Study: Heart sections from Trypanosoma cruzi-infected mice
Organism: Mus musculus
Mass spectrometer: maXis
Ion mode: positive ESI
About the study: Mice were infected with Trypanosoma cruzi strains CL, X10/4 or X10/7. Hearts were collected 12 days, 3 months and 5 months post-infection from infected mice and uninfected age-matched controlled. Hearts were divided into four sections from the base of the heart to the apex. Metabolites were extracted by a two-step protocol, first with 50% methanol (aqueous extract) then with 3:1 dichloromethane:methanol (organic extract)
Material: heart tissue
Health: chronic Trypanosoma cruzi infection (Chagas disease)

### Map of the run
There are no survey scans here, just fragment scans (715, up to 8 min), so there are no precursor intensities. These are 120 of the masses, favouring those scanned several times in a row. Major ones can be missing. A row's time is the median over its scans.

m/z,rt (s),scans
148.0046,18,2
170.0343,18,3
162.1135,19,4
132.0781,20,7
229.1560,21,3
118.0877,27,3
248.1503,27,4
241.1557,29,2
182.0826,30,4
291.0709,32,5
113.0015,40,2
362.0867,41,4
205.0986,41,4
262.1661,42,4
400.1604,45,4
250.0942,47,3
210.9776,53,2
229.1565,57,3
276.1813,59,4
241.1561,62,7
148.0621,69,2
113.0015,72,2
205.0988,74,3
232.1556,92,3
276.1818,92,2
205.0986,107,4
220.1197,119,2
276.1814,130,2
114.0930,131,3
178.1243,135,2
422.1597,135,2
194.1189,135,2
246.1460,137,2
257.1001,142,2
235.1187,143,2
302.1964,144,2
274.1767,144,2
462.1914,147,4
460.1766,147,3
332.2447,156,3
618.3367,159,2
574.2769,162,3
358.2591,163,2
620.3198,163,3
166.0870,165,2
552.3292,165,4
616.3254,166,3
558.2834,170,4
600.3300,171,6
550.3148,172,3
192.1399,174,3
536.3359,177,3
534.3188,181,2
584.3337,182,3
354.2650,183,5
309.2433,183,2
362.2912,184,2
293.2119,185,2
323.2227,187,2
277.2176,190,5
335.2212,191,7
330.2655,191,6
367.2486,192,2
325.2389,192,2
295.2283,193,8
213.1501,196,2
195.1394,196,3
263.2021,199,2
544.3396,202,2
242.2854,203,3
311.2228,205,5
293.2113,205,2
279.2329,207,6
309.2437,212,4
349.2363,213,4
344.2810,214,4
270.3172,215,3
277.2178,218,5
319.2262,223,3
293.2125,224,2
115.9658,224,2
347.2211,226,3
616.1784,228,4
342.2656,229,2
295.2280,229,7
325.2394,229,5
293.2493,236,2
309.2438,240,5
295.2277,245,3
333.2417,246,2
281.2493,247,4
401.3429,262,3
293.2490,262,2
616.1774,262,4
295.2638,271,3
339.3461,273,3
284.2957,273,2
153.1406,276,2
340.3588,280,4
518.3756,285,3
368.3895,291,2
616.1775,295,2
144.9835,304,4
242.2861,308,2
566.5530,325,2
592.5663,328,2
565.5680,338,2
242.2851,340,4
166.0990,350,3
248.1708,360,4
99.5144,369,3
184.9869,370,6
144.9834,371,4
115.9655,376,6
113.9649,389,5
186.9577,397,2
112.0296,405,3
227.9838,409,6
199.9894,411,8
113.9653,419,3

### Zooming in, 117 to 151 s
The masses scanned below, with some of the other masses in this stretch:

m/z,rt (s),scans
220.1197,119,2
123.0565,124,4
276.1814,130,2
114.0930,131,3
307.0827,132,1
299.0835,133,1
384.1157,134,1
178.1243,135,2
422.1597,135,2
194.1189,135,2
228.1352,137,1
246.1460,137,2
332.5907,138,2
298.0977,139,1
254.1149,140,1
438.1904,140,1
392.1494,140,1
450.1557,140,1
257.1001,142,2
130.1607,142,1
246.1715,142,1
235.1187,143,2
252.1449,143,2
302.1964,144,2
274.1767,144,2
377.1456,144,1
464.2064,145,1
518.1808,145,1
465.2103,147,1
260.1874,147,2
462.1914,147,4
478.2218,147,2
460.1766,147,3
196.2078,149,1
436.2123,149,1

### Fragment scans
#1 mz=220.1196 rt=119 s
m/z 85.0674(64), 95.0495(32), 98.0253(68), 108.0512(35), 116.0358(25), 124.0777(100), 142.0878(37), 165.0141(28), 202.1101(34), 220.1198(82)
[M+H]+ of C9H17NO5; best candidate, uncertain: pantothenic acid, CC(C)(CO)C(O)C(=O)NCCC(=O)O.
Annotated peaks:
220.1198 C9H18NO5+ (precursor)
202.1101 C9H16NO4+ (H2O lost)
142.0878 C7H12NO2+ (C2H6O3 lost)
124.0777 C7H10NO+
116.0358 C4H6NO3+ (C5H12O2 lost)
98.0253 C4H4NO2+
95.0495 C6H7O+
85.0674 C5H9O+ (C4H9NO4 lost)
Structure candidates for C9H17NO5 [M+H]+, most likely first:
pantothenic acid, CC(C)(CO)C(O)C(=O)NCCC(=O)O: 0.56
3-[(2,4-dihydroxy-4-methylpentanoyl)amino]propanoic acid, CC(C)(O)CC(O)C(=O)NCCC(=O)O: 0.03
none of these: 0.41

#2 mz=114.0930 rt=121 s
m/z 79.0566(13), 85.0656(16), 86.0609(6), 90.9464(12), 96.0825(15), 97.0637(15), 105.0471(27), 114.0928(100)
Best ion formula, uncertain: C6H12NO+. A better scan would help confirm this.

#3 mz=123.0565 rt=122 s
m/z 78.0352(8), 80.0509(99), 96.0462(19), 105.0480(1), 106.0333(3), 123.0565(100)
[M+H]+ of C6H6N2O, probably Nicotinamide, NC(=O)c1cccnc1. Likely class: Pyridines and derivatives. A better scan would help confirm this.
Annotated peaks:
123.0565 C6H7N2O+ (precursor)
96.0462 C5H6NO+ (HCN lost)
80.0509 C5H6N+ (HNCO lost)
78.0352 C5H4N+ (CH3NO lost)
Structure candidates for C6H6N2O [M+H]+, most likely first:
Nicotinamide, NC(=O)c1cccnc1: 0.79
none of these: 0.21

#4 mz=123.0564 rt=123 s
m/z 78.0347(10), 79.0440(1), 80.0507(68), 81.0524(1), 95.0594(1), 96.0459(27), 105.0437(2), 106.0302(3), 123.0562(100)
[M+H]+ of C6H6N2O: Nicotinamide, NC(=O)c1cccnc1. Likely class: Pyridines and derivatives.
Annotated peaks:
123.0562 C6H7N2O+ (precursor)
106.0302 C6H4NO+ (NH3 lost)
96.0459 C5H6NO+ (HCN lost)
80.0507 C5H6N+ (HNCO lost)
78.0347 C5H4N+ (CH3NO lost)
Structure candidates for C6H6N2O [M+H]+, most likely first:
Nicotinamide, NC(=O)c1cccnc1: 0.91
none of these: 0.09

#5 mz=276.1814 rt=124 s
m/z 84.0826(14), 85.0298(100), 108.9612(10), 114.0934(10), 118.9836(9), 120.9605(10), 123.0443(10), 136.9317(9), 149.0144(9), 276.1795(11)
Best ion formula, uncertain: C13H26NO5+.
Annotated peaks:
123.0443 C7H7O2+
114.0934 C6H12NO+ (C7H14O4 lost)
85.0298 C4H5O2+ (C9H21NO3 lost)
84.0826 C5H10N+ (C8H16O5 lost)

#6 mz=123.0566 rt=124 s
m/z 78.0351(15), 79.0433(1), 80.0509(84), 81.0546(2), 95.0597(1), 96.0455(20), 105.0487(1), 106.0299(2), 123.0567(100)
[M+H]+ of C6H6N2O, probably Nicotinamide, NC(=O)c1cccnc1. A better scan would help confirm this.
Annotated peaks:
123.0567 C6H7N2O+ (precursor)
96.0455 C5H6NO+ (HCN lost)
80.0509 C5H6N+ (HNCO lost)
78.0351 C5H4N+ (CH3NO lost)
Structure candidates for C6H6N2O [M+H]+, most likely first:
Nicotinamide, NC(=O)c1cccnc1: 0.72
none of these: 0.28

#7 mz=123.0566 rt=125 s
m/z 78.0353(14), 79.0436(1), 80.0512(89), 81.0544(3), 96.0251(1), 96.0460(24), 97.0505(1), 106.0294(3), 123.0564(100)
[M+H]+ of C6H6N2O; best candidate, uncertain: Nicotinamide, NC(=O)c1cccnc1. A better scan would help confirm this.
Annotated peaks:
123.0564 C6H7N2O+ (precursor)
96.0460 C5H6NO+ (HCN lost)
80.0512 C5H6N+ (HNCO lost)
78.0353 C5H4N+ (CH3NO lost)
Structure candidates for C6H6N2O [M+H]+, most likely first:
Nicotinamide, NC(=O)c1cccnc1: 0.64
none of these: 0.36

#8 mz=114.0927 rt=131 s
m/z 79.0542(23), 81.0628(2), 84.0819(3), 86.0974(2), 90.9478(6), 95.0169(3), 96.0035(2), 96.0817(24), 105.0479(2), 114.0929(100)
[M+H]+ of C6H11NO; best candidate, uncertain: Caprolactam, OC1=NCCCCC1. A better scan would help confirm this.
Annotated peaks:
114.0929 C6H12NO+ (precursor)
96.0817 C6H10N+ (H2O lost)
86.0974 C5H12N+ (CO lost)
84.0819 C5H10N+ (CH2O lost)
79.0542 C6H7+ (H2O + NH3 lost)
Structure candidates for C6H11NO [M+H]+, most likely first:
Caprolactam, OC1=NCCCCC1: 0.56
Cyclohexanone oxime, ON=C1CCCCC1: 0.03
none of these: 0.41

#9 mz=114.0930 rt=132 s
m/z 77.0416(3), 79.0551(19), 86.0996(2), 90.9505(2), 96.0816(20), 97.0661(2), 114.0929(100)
[M+H]+ of C6H11NO; best candidate, uncertain: Caprolactam, OC1=NCCCCC1. A better scan would help confirm this.
Annotated peaks:
114.0929 C6H12NO+ (precursor)
97.0661 C6H9O+ (NH3 lost)
96.0816 C6H10N+ (H2O lost)
79.0551 C6H7+ (H2O + NH3 lost)
Structure candidates for C6H11NO [M+H]+, most likely first:
Caprolactam, OC1=NCCCCC1: 0.57
Cyclohexanone oxime, ON=C1CCCCC1: 0.03
none of these: 0.40

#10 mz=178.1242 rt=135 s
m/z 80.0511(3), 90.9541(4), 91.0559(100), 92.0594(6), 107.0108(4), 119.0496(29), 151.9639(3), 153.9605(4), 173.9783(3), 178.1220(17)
Best ion formula, uncertain: C11H16NO+. A better scan would help confirm this.
Annotated peaks:
119.0496 C8H7O+ (C3H9N lost)
91.0559 C7H7+ (C4H9NO lost)

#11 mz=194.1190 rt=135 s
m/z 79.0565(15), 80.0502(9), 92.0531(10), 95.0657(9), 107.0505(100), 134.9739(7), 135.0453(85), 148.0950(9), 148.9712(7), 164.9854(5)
Best ion formula, uncertain: C11H16NO2+.
Annotated peaks:
135.0453 C8H7O2+ (C3H9N lost)
107.0505 C7H7O+ (C4H9NO lost)
80.0502 C5H6N+ (C6H10O2 lost)
79.0565 C6H7+ (C5H9NO2 lost)

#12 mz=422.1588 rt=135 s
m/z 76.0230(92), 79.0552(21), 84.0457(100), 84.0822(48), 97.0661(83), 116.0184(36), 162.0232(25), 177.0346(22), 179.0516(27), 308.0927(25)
Ion C16H28N3O8S+, likely [M+H]+ of C16H27N3O8S; structure open. Likely class: Carboxylic acids and derivatives.
Annotated peaks:
162.0232 C5H8NO3S+
116.0184 C4H6NOS+
97.0661 C6H9O+
84.0822 C5H10N+
84.0457 C4H6NO+
79.0552 C6H7+
76.0230 C2H6NS+

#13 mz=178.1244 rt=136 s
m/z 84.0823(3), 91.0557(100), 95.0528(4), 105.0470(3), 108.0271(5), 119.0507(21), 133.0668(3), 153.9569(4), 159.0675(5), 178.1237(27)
Best ion formula, uncertain: C11H16NO+. A better scan would help confirm this.
Annotated peaks:
178.1237 C11H16NO+ (precursor)
119.0507 C8H7O+ (C3H9N lost)
91.0557 C7H7+ (C4H9NO lost)

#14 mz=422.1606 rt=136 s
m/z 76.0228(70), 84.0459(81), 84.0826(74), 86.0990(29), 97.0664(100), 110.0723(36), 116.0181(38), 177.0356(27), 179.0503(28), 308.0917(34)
Ion C16H28N3O8S+, likely [M+H]+ of C16H27N3O8S; structure open. Likely class: Carboxylic acids and derivatives.
Annotated peaks:
116.0181 C4H6NOS+
110.0723 C5H8N3+
97.0664 C6H9O+
86.0990 C5H12N+
84.0826 C5H10N+
84.0459 C4H6NO+
76.0228 C2H6NS+

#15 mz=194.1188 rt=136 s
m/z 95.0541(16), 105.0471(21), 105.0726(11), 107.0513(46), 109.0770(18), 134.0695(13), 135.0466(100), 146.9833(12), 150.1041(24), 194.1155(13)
Best ion formula, uncertain: C11H16NO2+.
Annotated peaks:
135.0466 C8H7O2+ (C3H9N lost)
107.0513 C7H7O+ (C4H9NO lost)
105.0726 C8H9+ (C3H7NO2 lost)

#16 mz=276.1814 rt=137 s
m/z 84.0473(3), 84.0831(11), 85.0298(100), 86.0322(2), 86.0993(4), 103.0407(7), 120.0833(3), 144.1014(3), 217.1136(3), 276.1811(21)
Probably CAR 6:0;O, C13H25NO5, as [M+H]+.
Annotated peaks:
276.1811 C13H26NO5+ (precursor)
103.0407 C4H7O3+ (C9H19NO2 lost)
85.0298 C4H5O2+ (C9H21NO3 lost)
84.0831 C5H10N+ (C8H16O5 lost)

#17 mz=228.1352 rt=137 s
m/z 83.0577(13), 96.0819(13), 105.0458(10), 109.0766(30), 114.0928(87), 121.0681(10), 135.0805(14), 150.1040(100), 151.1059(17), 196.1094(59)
Best ion formula, uncertain: C10H18N3O3+.
Annotated peaks:
196.1094 C9H14N3O2+ (CH4O lost)
150.1040 C8H12N3+ (C2H6O3 lost)
114.0928 C6H12NO+ (C4H6N2O2 lost)
109.0766 C6H9N2+ (C4H9NO3 lost)
105.0458 C6H5N2+
96.0819 C6H10N+ (C4H8N2O3 lost)

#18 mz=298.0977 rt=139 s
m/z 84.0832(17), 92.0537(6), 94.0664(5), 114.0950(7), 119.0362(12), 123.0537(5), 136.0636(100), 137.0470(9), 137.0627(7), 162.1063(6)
Ion C11H16N5O3S+, likely [M+H]+ of C11H15N5O3S; structure open.
Annotated peaks:
137.0470 C5H5N4O+ (C6H11NO2S lost)
136.0636 C5H6N5+ (C6H10O3S lost)
119.0362 C5H3N4+ (C6H13NO3S lost)
94.0664 C6H8N+
92.0537 C3H10NS+
84.0832 C5H10N+
Structure candidates for C11H15N5O3S [M+H]+, most likely first:
5'-methylthioadenosine, CSCC1OC(n2cnc3c(N)ncnc32)C(O)C1O: 0.10
CSC1C(O)C(CO)OC1n1cnc2c(N)ncnc21: 0.06
none of these: 0.84

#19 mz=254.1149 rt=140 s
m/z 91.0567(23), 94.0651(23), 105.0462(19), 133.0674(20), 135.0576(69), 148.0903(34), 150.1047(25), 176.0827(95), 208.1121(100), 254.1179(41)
Best ion formula, uncertain: C11H16N3O4+. A better scan would help confirm this.
Annotated peaks:
254.1179 C11H16N3O4+ (precursor)
208.1121 C10H14N3O2+ (CH2O2 lost)
176.0827 C9H10N3O+ (C2H6O3 lost)
150.1047 C8H12N3+ (C3H4O4 lost)
135.0576 C7H7N2O+ (C4H9NO3 lost)
133.0674 C9H9O+ (C2H7N3O3 lost)
105.0462 C6H5N2+ (C5H11NO4 lost)
94.0651 C6H8N+ (C5H8N2O4 lost)
91.0567 C7H7+ (C4H9N3O4 lost)

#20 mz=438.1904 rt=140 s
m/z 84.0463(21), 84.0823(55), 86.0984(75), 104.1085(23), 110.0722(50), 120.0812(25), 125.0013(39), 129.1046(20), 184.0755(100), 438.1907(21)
A weak lead: LPC 10:3;O2, C18H32NO9P, [M+H]+.
Annotated peaks:
438.1907 C18H33NO9P+ (precursor)
125.0013 C2H6O4P+
120.0812 C8H10N+
104.1085 C5H14NO+
86.0984 C5H12N+
84.0823 C5H10N+
84.0463 C4H6NO+

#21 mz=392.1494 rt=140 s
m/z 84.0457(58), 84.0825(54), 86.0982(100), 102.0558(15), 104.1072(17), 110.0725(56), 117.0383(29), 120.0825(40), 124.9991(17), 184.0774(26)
[M+H]+ of C19H25N3O2S2; best candidate, uncertain: Dimetotiazine, CC(CN1c2ccccc2Sc2ccc(S(=O)(=O)N(C)C)cc21)N(C)C.
Annotated peaks:
184.0774 C12H10NO+
120.0825 C8H10N+
117.0383 C5H9OS+
110.0725 C5H8N3+
104.1072 C5H14NO+
102.0558 C4H8NO2+
86.0982 C5H12N+
84.0825 C5H10N+
84.0457 C4H6NO+
Structure candidates for C19H25N3O2S2 [M+H]+, most likely first:
Dimetotiazine, CC(CN1c2ccccc2Sc2ccc(S(=O)(=O)N(C)C)cc21)N(C)C: 0.56
none of these: 0.44

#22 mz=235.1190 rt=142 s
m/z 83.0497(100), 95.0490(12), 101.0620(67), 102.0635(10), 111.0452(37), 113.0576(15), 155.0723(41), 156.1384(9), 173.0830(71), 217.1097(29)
[M+H]+ of C10H18O6; best candidate, uncertain: bis(2-hydroxyethyl) hexanedioate, O=C(CCCCC(=O)OCCO)OCCO. Likely class: Fatty Acyls.
Annotated peaks:
217.1097 C10H17O5+ (H2O lost)
173.0830 C8H13O4+ (C2H6O2 lost)
155.0723 C8H11O3+
111.0452 C6H7O2+
101.0620 C5H9O2+ (C5H10O4 lost)
95.0490 C6H7O+
83.0497 C5H7O+ (C5H12O5 lost)
Structure candidates for C10H18O6 [M+H]+, most likely first:
bis(2-hydroxyethyl) hexanedioate, O=C(CCCCC(=O)OCCO)OCCO: 0.66
none of these: 0.34

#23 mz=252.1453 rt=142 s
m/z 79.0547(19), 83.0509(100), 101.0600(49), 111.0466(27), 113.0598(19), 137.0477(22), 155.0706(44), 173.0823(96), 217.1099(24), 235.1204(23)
Comes out with scan 22, and together they fit one molecule, C10H18O6, as [M+H]+ there and [M+NH4]+ here. The ion is then C10H22NO6+.
Annotated peaks:
235.1204 C10H19O6+ (NH3 lost)
217.1099 C10H17O5+ (H2O + NH3 lost)
173.0823 C8H13O4+
155.0706 C8H11O3+
113.0598 C6H9O2+
111.0466 C6H7O2+
101.0600 C5H9O2+ (C5H13NO4 lost)
83.0509 C5H7O+
79.0547 C6H7+

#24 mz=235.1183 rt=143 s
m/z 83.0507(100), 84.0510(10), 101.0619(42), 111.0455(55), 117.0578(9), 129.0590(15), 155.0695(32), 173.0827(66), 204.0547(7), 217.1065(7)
[M+H]+ of C10H18O6; best candidate, uncertain: bis(2-hydroxyethyl) hexanedioate, O=C(CCCCC(=O)OCCO)OCCO. Likely class: Fatty Acyls.
Annotated peaks:
173.0827 C8H13O4+ (C2H6O2 lost)
111.0455 C6H7O2+
101.0619 C5H9O2+ (C5H10O4 lost)
83.0507 C5H7O+ (C5H12O5 lost)
Structure candidates for C10H18O6 [M+H]+, most likely first:
bis(2-hydroxyethyl) hexanedioate, O=C(CCCCC(=O)OCCO)OCCO: 0.67
none of these: 0.33

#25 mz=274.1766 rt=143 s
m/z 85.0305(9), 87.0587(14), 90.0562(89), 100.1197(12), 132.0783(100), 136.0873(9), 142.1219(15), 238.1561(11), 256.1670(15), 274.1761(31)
Best ion formula, uncertain: C12H24N3O4+. Likely class: Carboxylic acids and derivatives.
Annotated peaks:
274.1761 C12H24N3O4+ (precursor)
256.1670 C12H22N3O3+ (H2O lost)
238.1561 C12H20N3O2+ (2 H2O lost)
136.0873 C7H10N3+
132.0783 C4H10N3O2+ (C8H14O2 lost)
90.0562 C3H8NO2+ (C9H16N2O2 lost)
85.0305 C4H5O2+ (C8H19N3O2 lost)

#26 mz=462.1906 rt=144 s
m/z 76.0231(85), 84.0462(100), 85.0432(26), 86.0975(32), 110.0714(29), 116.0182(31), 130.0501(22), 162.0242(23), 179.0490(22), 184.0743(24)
Best ion formula, uncertain: C19H32N3O8S+. Likely class: Carboxylic acids and derivatives.
Annotated peaks:
162.0242 C5H8NO3S+
130.0501 C5H8NO3+
116.0182 C4H6NOS+
110.0714 C5H8N3+
86.0975 C5H12N+
84.0462 C4H6NO+
76.0231 C2H6NS+

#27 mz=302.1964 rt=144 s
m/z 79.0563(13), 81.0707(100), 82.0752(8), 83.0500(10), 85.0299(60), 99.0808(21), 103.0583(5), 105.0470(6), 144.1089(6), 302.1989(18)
Best ion formula, uncertain: C15H28NO5+.
Annotated peaks:
302.1989 C15H28NO5+ (precursor)
99.0808 C6H11O+
85.0299 C4H5O2+
83.0500 C5H7O+
81.0707 C6H9+
79.0563 C6H7+

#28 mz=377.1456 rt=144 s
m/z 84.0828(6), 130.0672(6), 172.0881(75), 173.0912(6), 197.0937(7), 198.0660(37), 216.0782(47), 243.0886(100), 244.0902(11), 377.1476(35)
[M+H]+ of C17H20N4O6, probably Riboflavin, Cc1cc2nc3c(=O)[nH]c(=O)nc-3n(CC(O)C(O)C(O)CO)c2cc1C.
Annotated peaks:
377.1476 C17H21N4O6+ (precursor)
216.0782 C11H10N3O2+ (C6H11NO4 lost)
197.0937 C9H13N2O3+ (C8H8N2O3 lost)
172.0881 C10H10N3+
130.0672 C9H8N+
84.0828 C5H10N+
Structure candidates for C17H20N4O6 [M+H]+, most likely first:
Riboflavin, Cc1cc2nc3c(=O)[nH]c(=O)nc-3n(CC(O)C(O)C(O)CO)c2cc1C: 0.90
none of these: 0.10

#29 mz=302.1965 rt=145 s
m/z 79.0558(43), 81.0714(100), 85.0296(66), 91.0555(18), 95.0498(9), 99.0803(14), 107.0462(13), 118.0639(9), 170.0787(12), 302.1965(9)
Best ion formula, uncertain: C15H28NO5+.
Annotated peaks:
302.1965 C15H28NO5+ (precursor)
99.0803 C6H11O+
95.0498 C6H7O+
91.0555 C7H7+
85.0296 C4H5O2+
81.0714 C6H9+
79.0558 C6H7+

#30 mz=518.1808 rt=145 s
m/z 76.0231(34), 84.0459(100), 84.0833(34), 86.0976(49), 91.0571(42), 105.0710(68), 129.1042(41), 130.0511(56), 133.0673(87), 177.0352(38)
Ion C21H32N3O10S+, likely [M+H]+ of C21H31N3O10S; structure open.
Annotated peaks:
133.0673 C9H9O+
130.0511 C5H8NO3+
129.1042 C6H13N2O+
105.0710 C8H9+
86.0976 C5H12N+
84.0833 C5H10N+
84.0459 C4H6NO+
76.0231 C2H6NS+

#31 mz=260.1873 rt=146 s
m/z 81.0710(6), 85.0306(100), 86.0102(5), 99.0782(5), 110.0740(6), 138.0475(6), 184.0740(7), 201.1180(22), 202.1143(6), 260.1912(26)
Best ion formula, uncertain: C13H26NO4+.
Annotated peaks:
260.1912 C13H26NO4+ (precursor)
85.0306 C4H5O2+ (C9H21NO2 lost)
81.0710 C6H9+ (C7H17NO4 lost)

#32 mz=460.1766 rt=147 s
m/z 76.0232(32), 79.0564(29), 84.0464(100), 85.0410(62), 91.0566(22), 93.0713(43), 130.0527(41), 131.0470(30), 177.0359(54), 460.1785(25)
Best ion formula, uncertain: C19H30N3O8S+.
Annotated peaks:
460.1785 C19H30N3O8S+ (precursor)
131.0470 C4H7N2O3+
130.0527 C5H8NO3+
93.0713 C7H9+
91.0566 C7H7+
85.0410 C3H5N2O+
84.0464 C4H6NO+
79.0564 C6H7+
76.0232 C2H6NS+
Structure candidates for C19H29N3O8S [M+H]+, most likely first:
CCC=CC=CC(CC(=O)O)SCC(NC(=O)CCC(N)C(=O)O)C(=O)NCC(=O)O (in silico): 0.10
none of these: 0.90

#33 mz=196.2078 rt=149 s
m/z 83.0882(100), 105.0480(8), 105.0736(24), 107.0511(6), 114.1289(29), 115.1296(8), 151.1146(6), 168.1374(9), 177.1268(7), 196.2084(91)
[M+H]+ of C13H25N; best candidate, uncertain: N,N-Dicyclohexylmethylamine, CN(C1CCCCC1)C1CCCCC1. A better scan would help confirm this.
Annotated peaks:
196.2084 C13H26N+ (precursor)
114.1289 C7H16N+ (C6H10 lost)
83.0882 C6H11+ (C7H15N lost)
Structure candidates for C13H25N [M+H]+, most likely first:
N,N-Dicyclohexylmethylamine, CN(C1CCCCC1)C1CCCCC1: 0.69
N-hept-6-enylcyclohexanamine, C=CCCCCCNC1CCCCC1: 0.04
none of these: 0.27

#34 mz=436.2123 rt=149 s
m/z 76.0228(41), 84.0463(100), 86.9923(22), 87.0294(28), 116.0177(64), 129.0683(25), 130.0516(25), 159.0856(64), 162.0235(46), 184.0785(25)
Ion C18H34N3O7S+, likely [M+H]+ of C18H33N3O7S; structure open.
Annotated peaks:
162.0235 C5H8NO3S+
159.0856 C8H15OS+
130.0516 C5H8NO3+
129.0683 C5H9N2O2+
116.0177 C4H6NOS+
86.9923 C3H3OS+
84.0463 C4H6NO+
76.0228 C2H6NS+
Structure candidates for C18H33N3O7S [M+H]+, most likely first:
NC(CCC(=O)NC(CSCCCCCCCCO)C(=O)NCC(=O)O)C(=O)O (in silico): 0.06
CCCCCC(CCO)SCC(NC(=O)CCC(N)C(=O)O)C(=O)NCC(=O)O (in silico): 0.05
Glutamyl-S-(C8H17O)-cysteinylglycine, CCCCCCCC(O)SCC(NC(=O)CCC(N)C(=O)O)C(=O)NCC(=O)O: 0.03
none of these: 0.86

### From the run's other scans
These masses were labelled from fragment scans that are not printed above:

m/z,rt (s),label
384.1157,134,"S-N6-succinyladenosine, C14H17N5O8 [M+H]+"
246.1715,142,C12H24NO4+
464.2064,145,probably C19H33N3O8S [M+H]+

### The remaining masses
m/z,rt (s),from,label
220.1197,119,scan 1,"tentatively pantothenic acid, C9H17NO5 [M+H]+"
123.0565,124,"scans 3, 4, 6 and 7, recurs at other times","likely Nicotinamide, C6H6N2O [M+H]+ (perhaps background, or a peak's tail)"
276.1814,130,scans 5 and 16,"likely CAR 6:0;O, C13H25NO5 [M+H]+"
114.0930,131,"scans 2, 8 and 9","tentatively Caprolactam, C6H11NO [M+H]+, usually a lab contaminant"
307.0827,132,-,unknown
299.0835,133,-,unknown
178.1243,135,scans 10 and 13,tentatively C11H16NO+
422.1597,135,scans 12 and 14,probably C16H27N3O8S [M+H]+
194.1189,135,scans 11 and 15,tentatively C11H16NO2+
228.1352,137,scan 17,tentatively C10H18N3O3+
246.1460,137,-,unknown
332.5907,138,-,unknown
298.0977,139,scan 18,probably C11H15N5O3S [M+H]+
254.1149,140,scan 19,tentatively C11H16N3O4+
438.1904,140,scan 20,"tentatively LPC 10:3;O2, C18H32NO9P [M+H]+"
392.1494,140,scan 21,"tentatively Dimetotiazine, C19H25N3O2S2 [M+H]+"
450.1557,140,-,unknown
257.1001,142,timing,"probably [M+Na]+ of the molecule that gives 235.1187 (tentatively bis(2-hydroxyethyl) hexanedioate), usually a lab contaminant"
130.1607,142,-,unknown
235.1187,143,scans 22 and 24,"tentatively bis(2-hydroxyethyl) hexanedioate, C10H18O6 [M+H]+, usually a lab contaminant"
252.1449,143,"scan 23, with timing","probably [M+NH4]+ of the molecule that gives 235.1187 (tentatively bis(2-hydroxyethyl) hexanedioate), usually a lab contaminant"
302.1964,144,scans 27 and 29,tentatively C15H28NO5+
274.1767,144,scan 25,tentatively C12H24N3O4+
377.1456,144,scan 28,"likely Riboflavin, C17H20N4O6 [M+H]+"
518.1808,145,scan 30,probably C21H31N3O10S [M+H]+
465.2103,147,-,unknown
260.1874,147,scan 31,tentatively C13H26NO4+
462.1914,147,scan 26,tentatively C19H32N3O8S+
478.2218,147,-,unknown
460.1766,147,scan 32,tentatively C19H30N3O8S+
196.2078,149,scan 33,"tentatively N,N-Dicyclohexylmethylamine, C13H25N [M+H]+, usually a lab contaminant"
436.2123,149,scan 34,probably C18H33N3O7S [M+H]+

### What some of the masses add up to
- At 143 s, 3 masses probably come from one molecule, tentatively bis(2-hydroxyethyl) hexanedioate (C10H18O6), usually a lab contaminant: 235.1187 [M+H]+, 257.1001 [M+Na]+ and 252.1449 [M+NH4]+.